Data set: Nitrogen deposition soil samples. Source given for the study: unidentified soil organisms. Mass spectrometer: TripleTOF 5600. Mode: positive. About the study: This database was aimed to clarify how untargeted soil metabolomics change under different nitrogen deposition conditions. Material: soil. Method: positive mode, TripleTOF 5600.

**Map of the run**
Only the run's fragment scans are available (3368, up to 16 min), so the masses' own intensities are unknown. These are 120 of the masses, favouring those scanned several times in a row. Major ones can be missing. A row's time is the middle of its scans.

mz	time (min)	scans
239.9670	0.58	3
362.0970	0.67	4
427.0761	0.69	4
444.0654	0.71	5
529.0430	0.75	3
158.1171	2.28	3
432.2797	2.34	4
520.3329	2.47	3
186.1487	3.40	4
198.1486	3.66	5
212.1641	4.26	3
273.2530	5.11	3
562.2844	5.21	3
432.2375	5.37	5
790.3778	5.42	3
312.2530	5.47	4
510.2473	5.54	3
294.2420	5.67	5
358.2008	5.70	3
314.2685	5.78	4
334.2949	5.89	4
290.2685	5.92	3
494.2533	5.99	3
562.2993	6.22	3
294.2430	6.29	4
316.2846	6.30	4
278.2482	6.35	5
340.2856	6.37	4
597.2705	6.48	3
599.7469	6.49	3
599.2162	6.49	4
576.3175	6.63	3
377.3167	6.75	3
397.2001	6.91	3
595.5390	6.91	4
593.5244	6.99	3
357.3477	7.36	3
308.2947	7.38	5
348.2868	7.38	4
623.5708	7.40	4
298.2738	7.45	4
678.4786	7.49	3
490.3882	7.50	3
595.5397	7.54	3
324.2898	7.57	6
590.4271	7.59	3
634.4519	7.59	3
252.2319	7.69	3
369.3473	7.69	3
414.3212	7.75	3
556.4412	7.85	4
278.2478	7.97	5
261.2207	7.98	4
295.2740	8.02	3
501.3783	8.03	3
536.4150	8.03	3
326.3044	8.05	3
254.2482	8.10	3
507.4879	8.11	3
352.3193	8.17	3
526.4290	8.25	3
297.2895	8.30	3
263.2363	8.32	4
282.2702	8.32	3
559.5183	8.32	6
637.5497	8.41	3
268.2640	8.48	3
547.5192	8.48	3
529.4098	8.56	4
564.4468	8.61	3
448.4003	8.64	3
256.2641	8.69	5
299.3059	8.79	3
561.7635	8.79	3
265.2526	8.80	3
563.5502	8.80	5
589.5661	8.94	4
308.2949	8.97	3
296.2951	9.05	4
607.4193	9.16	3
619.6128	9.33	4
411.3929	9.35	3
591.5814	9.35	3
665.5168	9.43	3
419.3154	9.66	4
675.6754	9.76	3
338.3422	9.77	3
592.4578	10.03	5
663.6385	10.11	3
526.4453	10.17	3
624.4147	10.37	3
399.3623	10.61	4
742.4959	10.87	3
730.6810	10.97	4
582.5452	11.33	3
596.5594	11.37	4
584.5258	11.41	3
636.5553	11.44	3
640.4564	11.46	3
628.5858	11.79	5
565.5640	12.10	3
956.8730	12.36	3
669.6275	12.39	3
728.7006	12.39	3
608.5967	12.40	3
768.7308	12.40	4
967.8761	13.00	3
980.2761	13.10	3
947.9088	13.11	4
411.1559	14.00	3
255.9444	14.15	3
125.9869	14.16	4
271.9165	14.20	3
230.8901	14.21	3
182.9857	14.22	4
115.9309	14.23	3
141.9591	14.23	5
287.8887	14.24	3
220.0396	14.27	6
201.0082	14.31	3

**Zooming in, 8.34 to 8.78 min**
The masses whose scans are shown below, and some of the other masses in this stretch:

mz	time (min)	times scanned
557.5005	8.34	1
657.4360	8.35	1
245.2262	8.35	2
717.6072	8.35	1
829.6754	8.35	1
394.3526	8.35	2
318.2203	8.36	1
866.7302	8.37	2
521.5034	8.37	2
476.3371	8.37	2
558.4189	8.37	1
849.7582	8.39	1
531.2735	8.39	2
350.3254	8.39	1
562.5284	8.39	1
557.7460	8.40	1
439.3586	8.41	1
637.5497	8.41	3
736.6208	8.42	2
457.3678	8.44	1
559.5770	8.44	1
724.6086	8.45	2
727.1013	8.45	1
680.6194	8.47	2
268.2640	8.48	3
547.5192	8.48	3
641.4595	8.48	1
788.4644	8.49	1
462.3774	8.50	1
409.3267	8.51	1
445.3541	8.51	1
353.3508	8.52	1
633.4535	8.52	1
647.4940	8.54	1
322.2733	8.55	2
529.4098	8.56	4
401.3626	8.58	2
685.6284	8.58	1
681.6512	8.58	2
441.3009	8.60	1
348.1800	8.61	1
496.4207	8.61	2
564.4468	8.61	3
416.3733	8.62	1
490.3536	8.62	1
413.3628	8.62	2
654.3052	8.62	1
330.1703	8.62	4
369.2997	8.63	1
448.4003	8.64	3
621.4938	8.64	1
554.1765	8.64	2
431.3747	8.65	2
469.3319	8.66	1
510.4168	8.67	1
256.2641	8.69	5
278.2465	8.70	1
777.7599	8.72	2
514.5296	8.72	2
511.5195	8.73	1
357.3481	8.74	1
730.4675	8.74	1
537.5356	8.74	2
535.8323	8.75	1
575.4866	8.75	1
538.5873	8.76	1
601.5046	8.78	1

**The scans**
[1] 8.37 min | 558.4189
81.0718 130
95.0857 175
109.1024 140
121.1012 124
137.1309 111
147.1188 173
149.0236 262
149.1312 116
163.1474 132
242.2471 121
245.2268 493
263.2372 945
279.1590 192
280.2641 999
Fragments with one fitting formula: 121.1012 C9H13+, 109.1024 C8H13+, 95.0857 C7H11+.

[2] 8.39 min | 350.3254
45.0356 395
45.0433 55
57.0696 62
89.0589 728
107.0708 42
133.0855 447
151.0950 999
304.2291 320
C19H44NO4+; most likely C19H40O4 as [M+NH4]+. No structure assigned. Some main peaks are unassigned, so the spectrum may be mixed.

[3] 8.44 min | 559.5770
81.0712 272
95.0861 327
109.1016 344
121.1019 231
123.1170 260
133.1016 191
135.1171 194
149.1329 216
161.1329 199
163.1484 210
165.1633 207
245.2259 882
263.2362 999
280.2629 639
Fragments with one fitting formula: 163.1484 C12H19+, 161.1329 C12H17+, 149.1329 C11H17+, 135.1171 C10H15+, 133.1016 C10H13+, 123.1170 C9H15+, 121.1019 C9H13+, 109.1016 C8H13+, 95.0861 C7H11+, 81.0712 C6H9+.

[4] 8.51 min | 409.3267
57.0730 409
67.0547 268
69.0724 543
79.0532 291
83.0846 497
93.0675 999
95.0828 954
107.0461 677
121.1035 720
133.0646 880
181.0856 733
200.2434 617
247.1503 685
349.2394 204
Fragments with one fitting formula: 83.0846 C6H11+, 67.0547 C5H7+.

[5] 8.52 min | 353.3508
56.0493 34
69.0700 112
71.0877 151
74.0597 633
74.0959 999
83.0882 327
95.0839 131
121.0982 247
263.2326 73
Fragments with one fitting formula: 74.0959 C4H12N+, 74.0597 C3H8NO+, 69.0700 C5H9+.

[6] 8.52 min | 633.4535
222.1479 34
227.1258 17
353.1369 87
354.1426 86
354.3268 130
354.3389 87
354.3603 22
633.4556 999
Ion formula probably C32H66NaO10+. Another ion of the same compound would help confirm this.

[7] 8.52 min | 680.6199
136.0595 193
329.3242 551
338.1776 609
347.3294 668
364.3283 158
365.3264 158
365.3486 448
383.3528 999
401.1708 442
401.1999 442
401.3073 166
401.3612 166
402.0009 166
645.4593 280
Ion formula probably C42H82NO5+.

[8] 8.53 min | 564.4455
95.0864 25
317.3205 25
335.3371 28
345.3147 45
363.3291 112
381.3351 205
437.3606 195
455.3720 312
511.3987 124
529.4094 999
C30H62NO8+; most likely C30H58O8 as [M+NH4]+. No structure assigned. (p = 1.00). Likely class: Glycerolipids.
Annotated peaks:
  437.3606: C27H49O4+
  455.3720: C27H51O5+
  511.3987: C30H55O6+
  529.4094: C30H57O7+
Candidates for C30H58O8 [M+NH4]+, with the chance of each:
  bis(2,3-dihydroxypropyl) tetracosanedioate, O=C(CCCCCCCCCCCCCCCCCCCCCCC(=O)OCC(O)CO)OCC(O)CO, p=0.49
  O=C(CCCCCCCCCCCCCCCCCCCCCCC(=O)OC(CO)CO)OC(CO)CO (in silico), p=0.03
  something else, p=0.48

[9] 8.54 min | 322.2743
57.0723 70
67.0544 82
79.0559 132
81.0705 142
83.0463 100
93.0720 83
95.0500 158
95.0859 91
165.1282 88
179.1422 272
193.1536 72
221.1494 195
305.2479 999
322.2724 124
Ion formula C20H36NO2+; adduct and structure open. (p = 1.00).
Annotated peaks:
  67.0544: C5H7+
  81.0705: C6H9+
  95.0500: C6H7O+
  95.0859: C7H11+
  165.1282: C11H17O+
  179.1422: C12H19O+
  305.2479: C20H33O2+
  322.2724: C20H36NO2+ (precursor)

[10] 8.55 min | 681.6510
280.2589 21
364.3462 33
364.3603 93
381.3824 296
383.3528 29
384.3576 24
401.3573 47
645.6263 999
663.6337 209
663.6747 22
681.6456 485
C42H85N2O4+; most likely C42H84N2O4 as [M+H]+. No structure assigned. (p = 0.97). Likely class: Fatty Acyls.
Annotated peaks:
  364.3603: C24H46NO+
  381.3824: C24H49N2O+
  645.6263: C42H81N2O2+
  681.6456: C42H85N2O4+ (precursor)
Candidates for C42H84N2O4 [M+H]+, with the chance of each:
  CCCCCCC(O)CCCCCCCCCCC(=O)NCCCCCCNC(=O)CCCCCCCCCCC(O)CCCCCC, p=0.46
  CCCCCCCCC(O)CCCCCCCCC(=O)NCCCCCCNC(=O)CCCCCCCCC(O)CCCCCCCC, p=0.05
  something else, p=0.49

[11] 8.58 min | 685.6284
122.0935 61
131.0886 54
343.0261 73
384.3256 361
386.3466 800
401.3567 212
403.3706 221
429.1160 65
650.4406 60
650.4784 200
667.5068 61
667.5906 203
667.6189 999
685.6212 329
C44H81N2O3+; most likely C44H80N2O3 as [M+H]+. No structure assigned. (p = 0.85).
Annotated peaks:
  384.3256: C26H42NO+
  401.3567: C26H45N2O+
  403.3706: C26H47N2O+
  667.6189: C44H79N2O2+
  685.6212: C44H81N2O3+ (precursor)
Candidates for C44H80N2O3 [M+H]+, with the chance of each:
  CCCCCCCCCCCCCCCCCC(=O)NCc1cccc(CNC(=O)CCCCCCCCCCC(O)CCCCCC)c1, p=0.16
  CCCCCCCCCCCCCCCCCC(=O)NCc1cccc(CNC(=O)CCCCCCCCCCCCCCCCCO)c1 (in silico), p=0.03
  something else, p=0.81

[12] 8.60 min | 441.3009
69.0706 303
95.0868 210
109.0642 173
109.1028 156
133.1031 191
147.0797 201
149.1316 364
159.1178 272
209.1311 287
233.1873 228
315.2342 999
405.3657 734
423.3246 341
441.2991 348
Ion formula probably C28H41O4+. Another ion of the same compound would help confirm this. (p = 0.60).
Annotated peaks:
  69.0706: C5H9+
  95.0868: C7H11+
  109.0642: C7H9O+
  147.0797: C10H11O+
  149.1316: C11H17+
  159.1178: C12H15+
  209.1311: C16H17+
  315.2342: C21H31O2+
  441.2991: C28H41O4+ (precursor)

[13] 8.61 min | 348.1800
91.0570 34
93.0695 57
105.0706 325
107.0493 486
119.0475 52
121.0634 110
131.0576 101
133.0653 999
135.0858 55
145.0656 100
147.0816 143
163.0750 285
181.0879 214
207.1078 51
Ion formula C19H26NO5+; adduct and structure open. (p = 1.00).
Annotated peaks:
  93.0695: C7H9+
  105.0706: C8H9+
  107.0493: C7H7O+
  133.0653: C9H9O+
  145.0656: C10H9O+
  147.0816: C10H11O+
  163.0750: C10H11O2+

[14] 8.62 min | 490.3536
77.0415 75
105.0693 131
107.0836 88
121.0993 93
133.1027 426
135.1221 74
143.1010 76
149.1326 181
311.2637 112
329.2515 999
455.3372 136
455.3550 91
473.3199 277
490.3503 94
Ion formula probably C29H48NO5+.

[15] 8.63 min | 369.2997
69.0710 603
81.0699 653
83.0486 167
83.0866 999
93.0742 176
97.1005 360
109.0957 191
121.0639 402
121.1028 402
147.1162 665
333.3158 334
Ion formula C22H41O4+; adduct and structure open. (p = 0.94).
Annotated peaks:
  69.0710: C5H9+
  81.0699: C6H9+
  83.0486: C5H7O+
  83.0866: C6H11+
  97.1005: C7H13+
  121.0639: C8H9O+
  147.1162: C11H15+

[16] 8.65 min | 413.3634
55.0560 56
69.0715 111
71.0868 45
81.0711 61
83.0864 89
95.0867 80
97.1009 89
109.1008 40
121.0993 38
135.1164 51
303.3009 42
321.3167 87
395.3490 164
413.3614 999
Ion formula C25H49O4+; adduct and structure open. (p = 1.00).
Annotated peaks:
  71.0868: C5H11+
  81.0711: C6H9+
  83.0864: C6H11+
  95.0867: C7H11+
  97.1009: C7H13+
  109.1008: C8H13+
  135.1164: C10H15+
  321.3167: C22H41O+
  413.3614: C25H49O4+ (precursor)

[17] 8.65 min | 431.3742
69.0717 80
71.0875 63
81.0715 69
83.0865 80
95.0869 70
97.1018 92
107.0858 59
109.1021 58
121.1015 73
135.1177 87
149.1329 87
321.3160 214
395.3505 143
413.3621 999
C25H51O5+; most likely C25H50O5 as [M+H]+. No structure assigned. (p = 1.00).
Annotated peaks:
  83.0865: C6H11+
  95.0869: C7H11+
  97.1018: C7H13+
  107.0858: C8H11+
  109.1021: C8H13+
  121.1015: C9H13+
  135.1177: C10H15+
  149.1329: C11H17+
  321.3160: C22H41O+
  395.3505: C25H47O3+
  413.3621: C25H49O4+

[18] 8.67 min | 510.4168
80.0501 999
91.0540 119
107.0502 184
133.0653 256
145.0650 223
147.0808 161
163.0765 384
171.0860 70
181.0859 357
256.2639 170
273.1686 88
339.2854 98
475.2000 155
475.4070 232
Tentative formulas, best first: C30H56NO5+, score 0.69. If C30H56NO5+: fragments: 273.1686 C14H25O5+, 256.2639 C16H34NO+, 181.0859 C10H13O3+, 163.0765 C10H11O2+, 147.0808 C10H11O+, 145.0650 C10H9O+, 133.0653 C9H9O+, 107.0502 C7H7O+, 91.0540 C7H7+, 80.0501 C5H6N+.

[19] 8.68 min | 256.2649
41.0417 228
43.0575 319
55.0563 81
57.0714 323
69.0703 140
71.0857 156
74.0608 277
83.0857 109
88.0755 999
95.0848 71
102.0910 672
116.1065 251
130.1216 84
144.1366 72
Fragments with one fitting formula: 88.0755 C4H10NO+, 83.0857 C6H11+, 74.0608 C3H8NO+, 71.0857 C5H11+, 69.0703 C5H9+.

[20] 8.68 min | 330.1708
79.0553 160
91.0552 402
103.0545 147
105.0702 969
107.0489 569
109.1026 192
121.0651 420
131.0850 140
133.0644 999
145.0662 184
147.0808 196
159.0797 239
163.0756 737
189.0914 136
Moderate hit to 2,2`-{Methylenebis[(4,1-phenylene)oxymethylene]}bis(oxirane), c1cc(OCC2CO2)ccc1Cc1ccc(OCC2CO2)cc1; C19H20O4 as [M+NH4]+. The formula is firmer than the structure.
Annotated peaks:
  79.0553: C6H7+
  91.0552: C7H7+
  103.0545: C8H7+
  107.0489: C7H7O+
  121.0651: C8H9O+
  133.0644: C9H9O+
  145.0662: C10H9O+
  147.0808: C10H11O+
  159.0797: C11H11O+
  163.0756: C10H11O2+
  189.0914: C12H13O2+

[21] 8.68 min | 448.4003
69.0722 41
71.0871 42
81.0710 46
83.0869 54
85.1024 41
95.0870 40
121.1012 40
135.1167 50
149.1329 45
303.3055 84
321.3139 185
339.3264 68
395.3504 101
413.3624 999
Comes out with scan 17, and together they fit one molecule, C25H50O5, as [M+H]+ there and [M+NH4]+ here. Tentatively the lipid MG 22:0;O (C25H50O5, [M+NH4]+). (p = 0.67).
Annotated peaks:
  81.0710: C6H9+
  83.0869: C6H11+
  85.1024: C6H13+
  95.0870: C7H11+
  135.1167: C10H15+
  149.1329: C11H17+
  303.3055: C22H39+
  321.3139: C22H41O+
  339.3264: C22H43O2+
  395.3504: C25H47O3+
  413.3624: C25H49O4+

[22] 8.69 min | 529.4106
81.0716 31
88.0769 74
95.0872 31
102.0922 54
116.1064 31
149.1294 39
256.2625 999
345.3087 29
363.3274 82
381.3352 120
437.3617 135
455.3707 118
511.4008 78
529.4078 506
Appears at about the same time as scan 8, and the two masses fit one molecule, C30H58O8, as [M+NH4]+ there and [M+H-H2O]+ here. That would make the ion C30H57O7+.

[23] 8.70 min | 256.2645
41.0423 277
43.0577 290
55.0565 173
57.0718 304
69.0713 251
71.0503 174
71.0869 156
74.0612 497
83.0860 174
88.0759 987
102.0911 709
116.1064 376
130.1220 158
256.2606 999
Tentative formulas, best first: C16H34NO+, score 0.56. If right, neutral C16H33NO, [M+H]+. If C16H34NO+: fragment formulas: 130.1220 C7H16NO+, 116.1064 C6H14NO+, 102.0911 C5H12NO+, 88.0759 C4H10NO+, 83.0860 C6H11+, 74.0612 C3H8NO+, 71.0869 C5H11+, 71.0503 C4H7O+, 69.0713 C5H9+.

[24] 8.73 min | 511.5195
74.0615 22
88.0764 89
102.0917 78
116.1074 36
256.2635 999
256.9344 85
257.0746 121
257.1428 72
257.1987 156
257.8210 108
Ion formula C32H67N2O2+; adduct and structure open. (p = 1.00). Likely class: Fatty Acyls.
Annotated peaks:
  88.0764: C4H10NO+
  102.0917: C5H12NO+
  256.2635: C16H34NO+

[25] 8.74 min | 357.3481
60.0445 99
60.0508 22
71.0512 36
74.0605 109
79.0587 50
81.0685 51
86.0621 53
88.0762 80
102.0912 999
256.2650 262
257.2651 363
Ion formula probably C21H45N2O2+. (p = 0.61).
Annotated peaks:
  60.0445: C2H6NO+
  74.0605: C3H8NO+
  88.0762: C4H10NO+
  102.0912: C5H12NO+
  256.2650: C16H34NO+
Candidates for C21H44N2O2 [M+H]+, with the chance of each:
  N-[1-(2-hydroxyethylamino)propyl]hexadecanamide, CCCCCCCCCCCCCCCC(=O)NC(CC)NCCO, p=0.23
  something else, p=0.77

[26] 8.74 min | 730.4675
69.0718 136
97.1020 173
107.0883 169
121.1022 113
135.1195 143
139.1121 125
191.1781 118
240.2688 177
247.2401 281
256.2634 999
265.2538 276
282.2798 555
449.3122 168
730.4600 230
Fragments with one fitting formula: 121.1022 C9H13+, 97.1020 C7H13+.

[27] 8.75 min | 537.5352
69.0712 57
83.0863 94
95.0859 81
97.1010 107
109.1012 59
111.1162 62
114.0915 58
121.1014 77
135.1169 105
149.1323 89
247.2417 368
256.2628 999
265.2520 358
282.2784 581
Ion formula C34H69N2O2+; adduct and structure open. (p = 0.96).
Annotated peaks:
  69.0712: C5H9+
  83.0863: C6H11+
  95.0859: C7H11+
  97.1010: C7H13+
  109.1012: C8H13+
  111.1162: C8H15+
  114.0915: C6H12NO+
  121.1014: C9H13+
  135.1169: C10H15+
  149.1323: C11H17+
  247.2417: C18H31+
  256.2628: C16H34NO+
  265.2520: C18H33O+
  282.2784: C18H36NO+

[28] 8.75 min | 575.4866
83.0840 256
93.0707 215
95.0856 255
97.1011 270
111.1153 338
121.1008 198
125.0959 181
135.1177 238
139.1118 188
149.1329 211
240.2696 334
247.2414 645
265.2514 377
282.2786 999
Fragments with one fitting formula: 149.1329 C11H17+, 135.1177 C10H15+, 97.1011 C7H13+, 95.0856 C7H11+, 93.0707 C7H9+.

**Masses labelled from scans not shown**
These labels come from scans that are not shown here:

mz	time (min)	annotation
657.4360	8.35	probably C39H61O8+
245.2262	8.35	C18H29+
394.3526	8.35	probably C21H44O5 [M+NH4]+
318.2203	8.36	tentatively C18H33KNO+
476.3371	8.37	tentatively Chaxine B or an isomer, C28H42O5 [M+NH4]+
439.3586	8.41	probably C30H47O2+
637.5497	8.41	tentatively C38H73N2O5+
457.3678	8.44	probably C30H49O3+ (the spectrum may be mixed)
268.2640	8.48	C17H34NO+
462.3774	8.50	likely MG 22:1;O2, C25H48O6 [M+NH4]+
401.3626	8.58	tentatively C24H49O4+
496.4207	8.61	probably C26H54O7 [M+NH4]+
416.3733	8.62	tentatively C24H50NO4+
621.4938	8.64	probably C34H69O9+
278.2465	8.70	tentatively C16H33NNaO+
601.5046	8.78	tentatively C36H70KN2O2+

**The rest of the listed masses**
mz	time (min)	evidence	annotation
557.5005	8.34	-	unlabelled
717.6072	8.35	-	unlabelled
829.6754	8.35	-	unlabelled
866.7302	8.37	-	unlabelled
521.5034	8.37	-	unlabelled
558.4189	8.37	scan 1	unlabelled
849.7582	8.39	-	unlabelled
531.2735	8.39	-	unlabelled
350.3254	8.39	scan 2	probably C19H40O4 [M+NH4]+ (the spectrum may be mixed)
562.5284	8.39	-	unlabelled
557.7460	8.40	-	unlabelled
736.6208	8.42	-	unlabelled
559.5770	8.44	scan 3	unlabelled
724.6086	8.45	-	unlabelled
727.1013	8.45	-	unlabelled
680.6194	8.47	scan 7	tentatively C42H82NO5+
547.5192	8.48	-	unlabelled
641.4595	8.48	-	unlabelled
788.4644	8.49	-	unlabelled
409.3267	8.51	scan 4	unlabelled
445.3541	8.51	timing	probably [M+H]+ of the molecule that gives 462.3774 (likely MG 22:1;O2)
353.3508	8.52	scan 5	unlabelled
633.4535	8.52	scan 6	tentatively C32H66NaO10+
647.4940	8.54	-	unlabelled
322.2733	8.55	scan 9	C20H36NO2+
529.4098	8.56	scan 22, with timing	probably [M+H-H2O]+ of the molecule that gives 564.4468 (C30H58O8)
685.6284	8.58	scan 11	probably C44H80N2O3 [M+H]+
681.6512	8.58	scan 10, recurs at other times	probably C42H84N2O4 [M+H]+ (perhaps background, or a peak's tail)
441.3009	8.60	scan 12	tentatively C28H41O4+
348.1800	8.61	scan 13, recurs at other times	C19H26NO5+ (perhaps background, or a peak's tail)
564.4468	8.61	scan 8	probably C30H58O8 [M+NH4]+
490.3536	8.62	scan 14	tentatively C29H48NO5+
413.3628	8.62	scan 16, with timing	probably [M+H-H2O]+ of the molecule that gives 448.4003 (tentatively MG 22:0;O)
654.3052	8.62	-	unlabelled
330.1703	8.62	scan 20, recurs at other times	tentatively 2,2`-{Methylenebis[(4,1-phenylene)oxymethylene]}bis(oxirane) or an isomer, C19H20O4 [M+NH4]+, usually a lab contaminant (perhaps background, or a peak's tail)
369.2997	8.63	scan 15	C22H41O4+
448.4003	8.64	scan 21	tentatively MG 22:0;O, C25H50O5 [M+NH4]+
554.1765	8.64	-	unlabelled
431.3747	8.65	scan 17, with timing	probably [M+H]+ of the molecule that gives 448.4003 (tentatively MG 22:0;O)
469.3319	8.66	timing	probably [M+K]+ of the molecule that gives 448.4003 (tentatively MG 22:0;O)
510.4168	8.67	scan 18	unlabelled
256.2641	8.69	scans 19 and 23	unlabelled
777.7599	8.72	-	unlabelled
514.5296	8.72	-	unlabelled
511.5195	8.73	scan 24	C32H67N2O2+
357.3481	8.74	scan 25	tentatively C21H45N2O2+
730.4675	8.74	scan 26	unlabelled
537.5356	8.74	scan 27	C34H69N2O2+
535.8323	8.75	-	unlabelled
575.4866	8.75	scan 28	unlabelled
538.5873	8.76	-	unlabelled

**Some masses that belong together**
- At 8.50 min, 2 masses probably come from one molecule, likely MG 22:1;O2 (C25H48O6): 462.3774 [M+NH4]+ and 445.3541 [M+H]+.
- At 8.61 min, 2 masses probably come from one molecule, C30H58O8: 564.4468 [M+NH4]+ and 529.4098 [M+H-H2O]+.
- At 8.64 min, 4 masses probably come from one molecule, tentatively MG 22:0;O (C25H50O5): 448.4003 [M+NH4]+, 431.3747 [M+H]+, 469.3319 [M+K]+ and 413.3628 [M+H-H2O]+.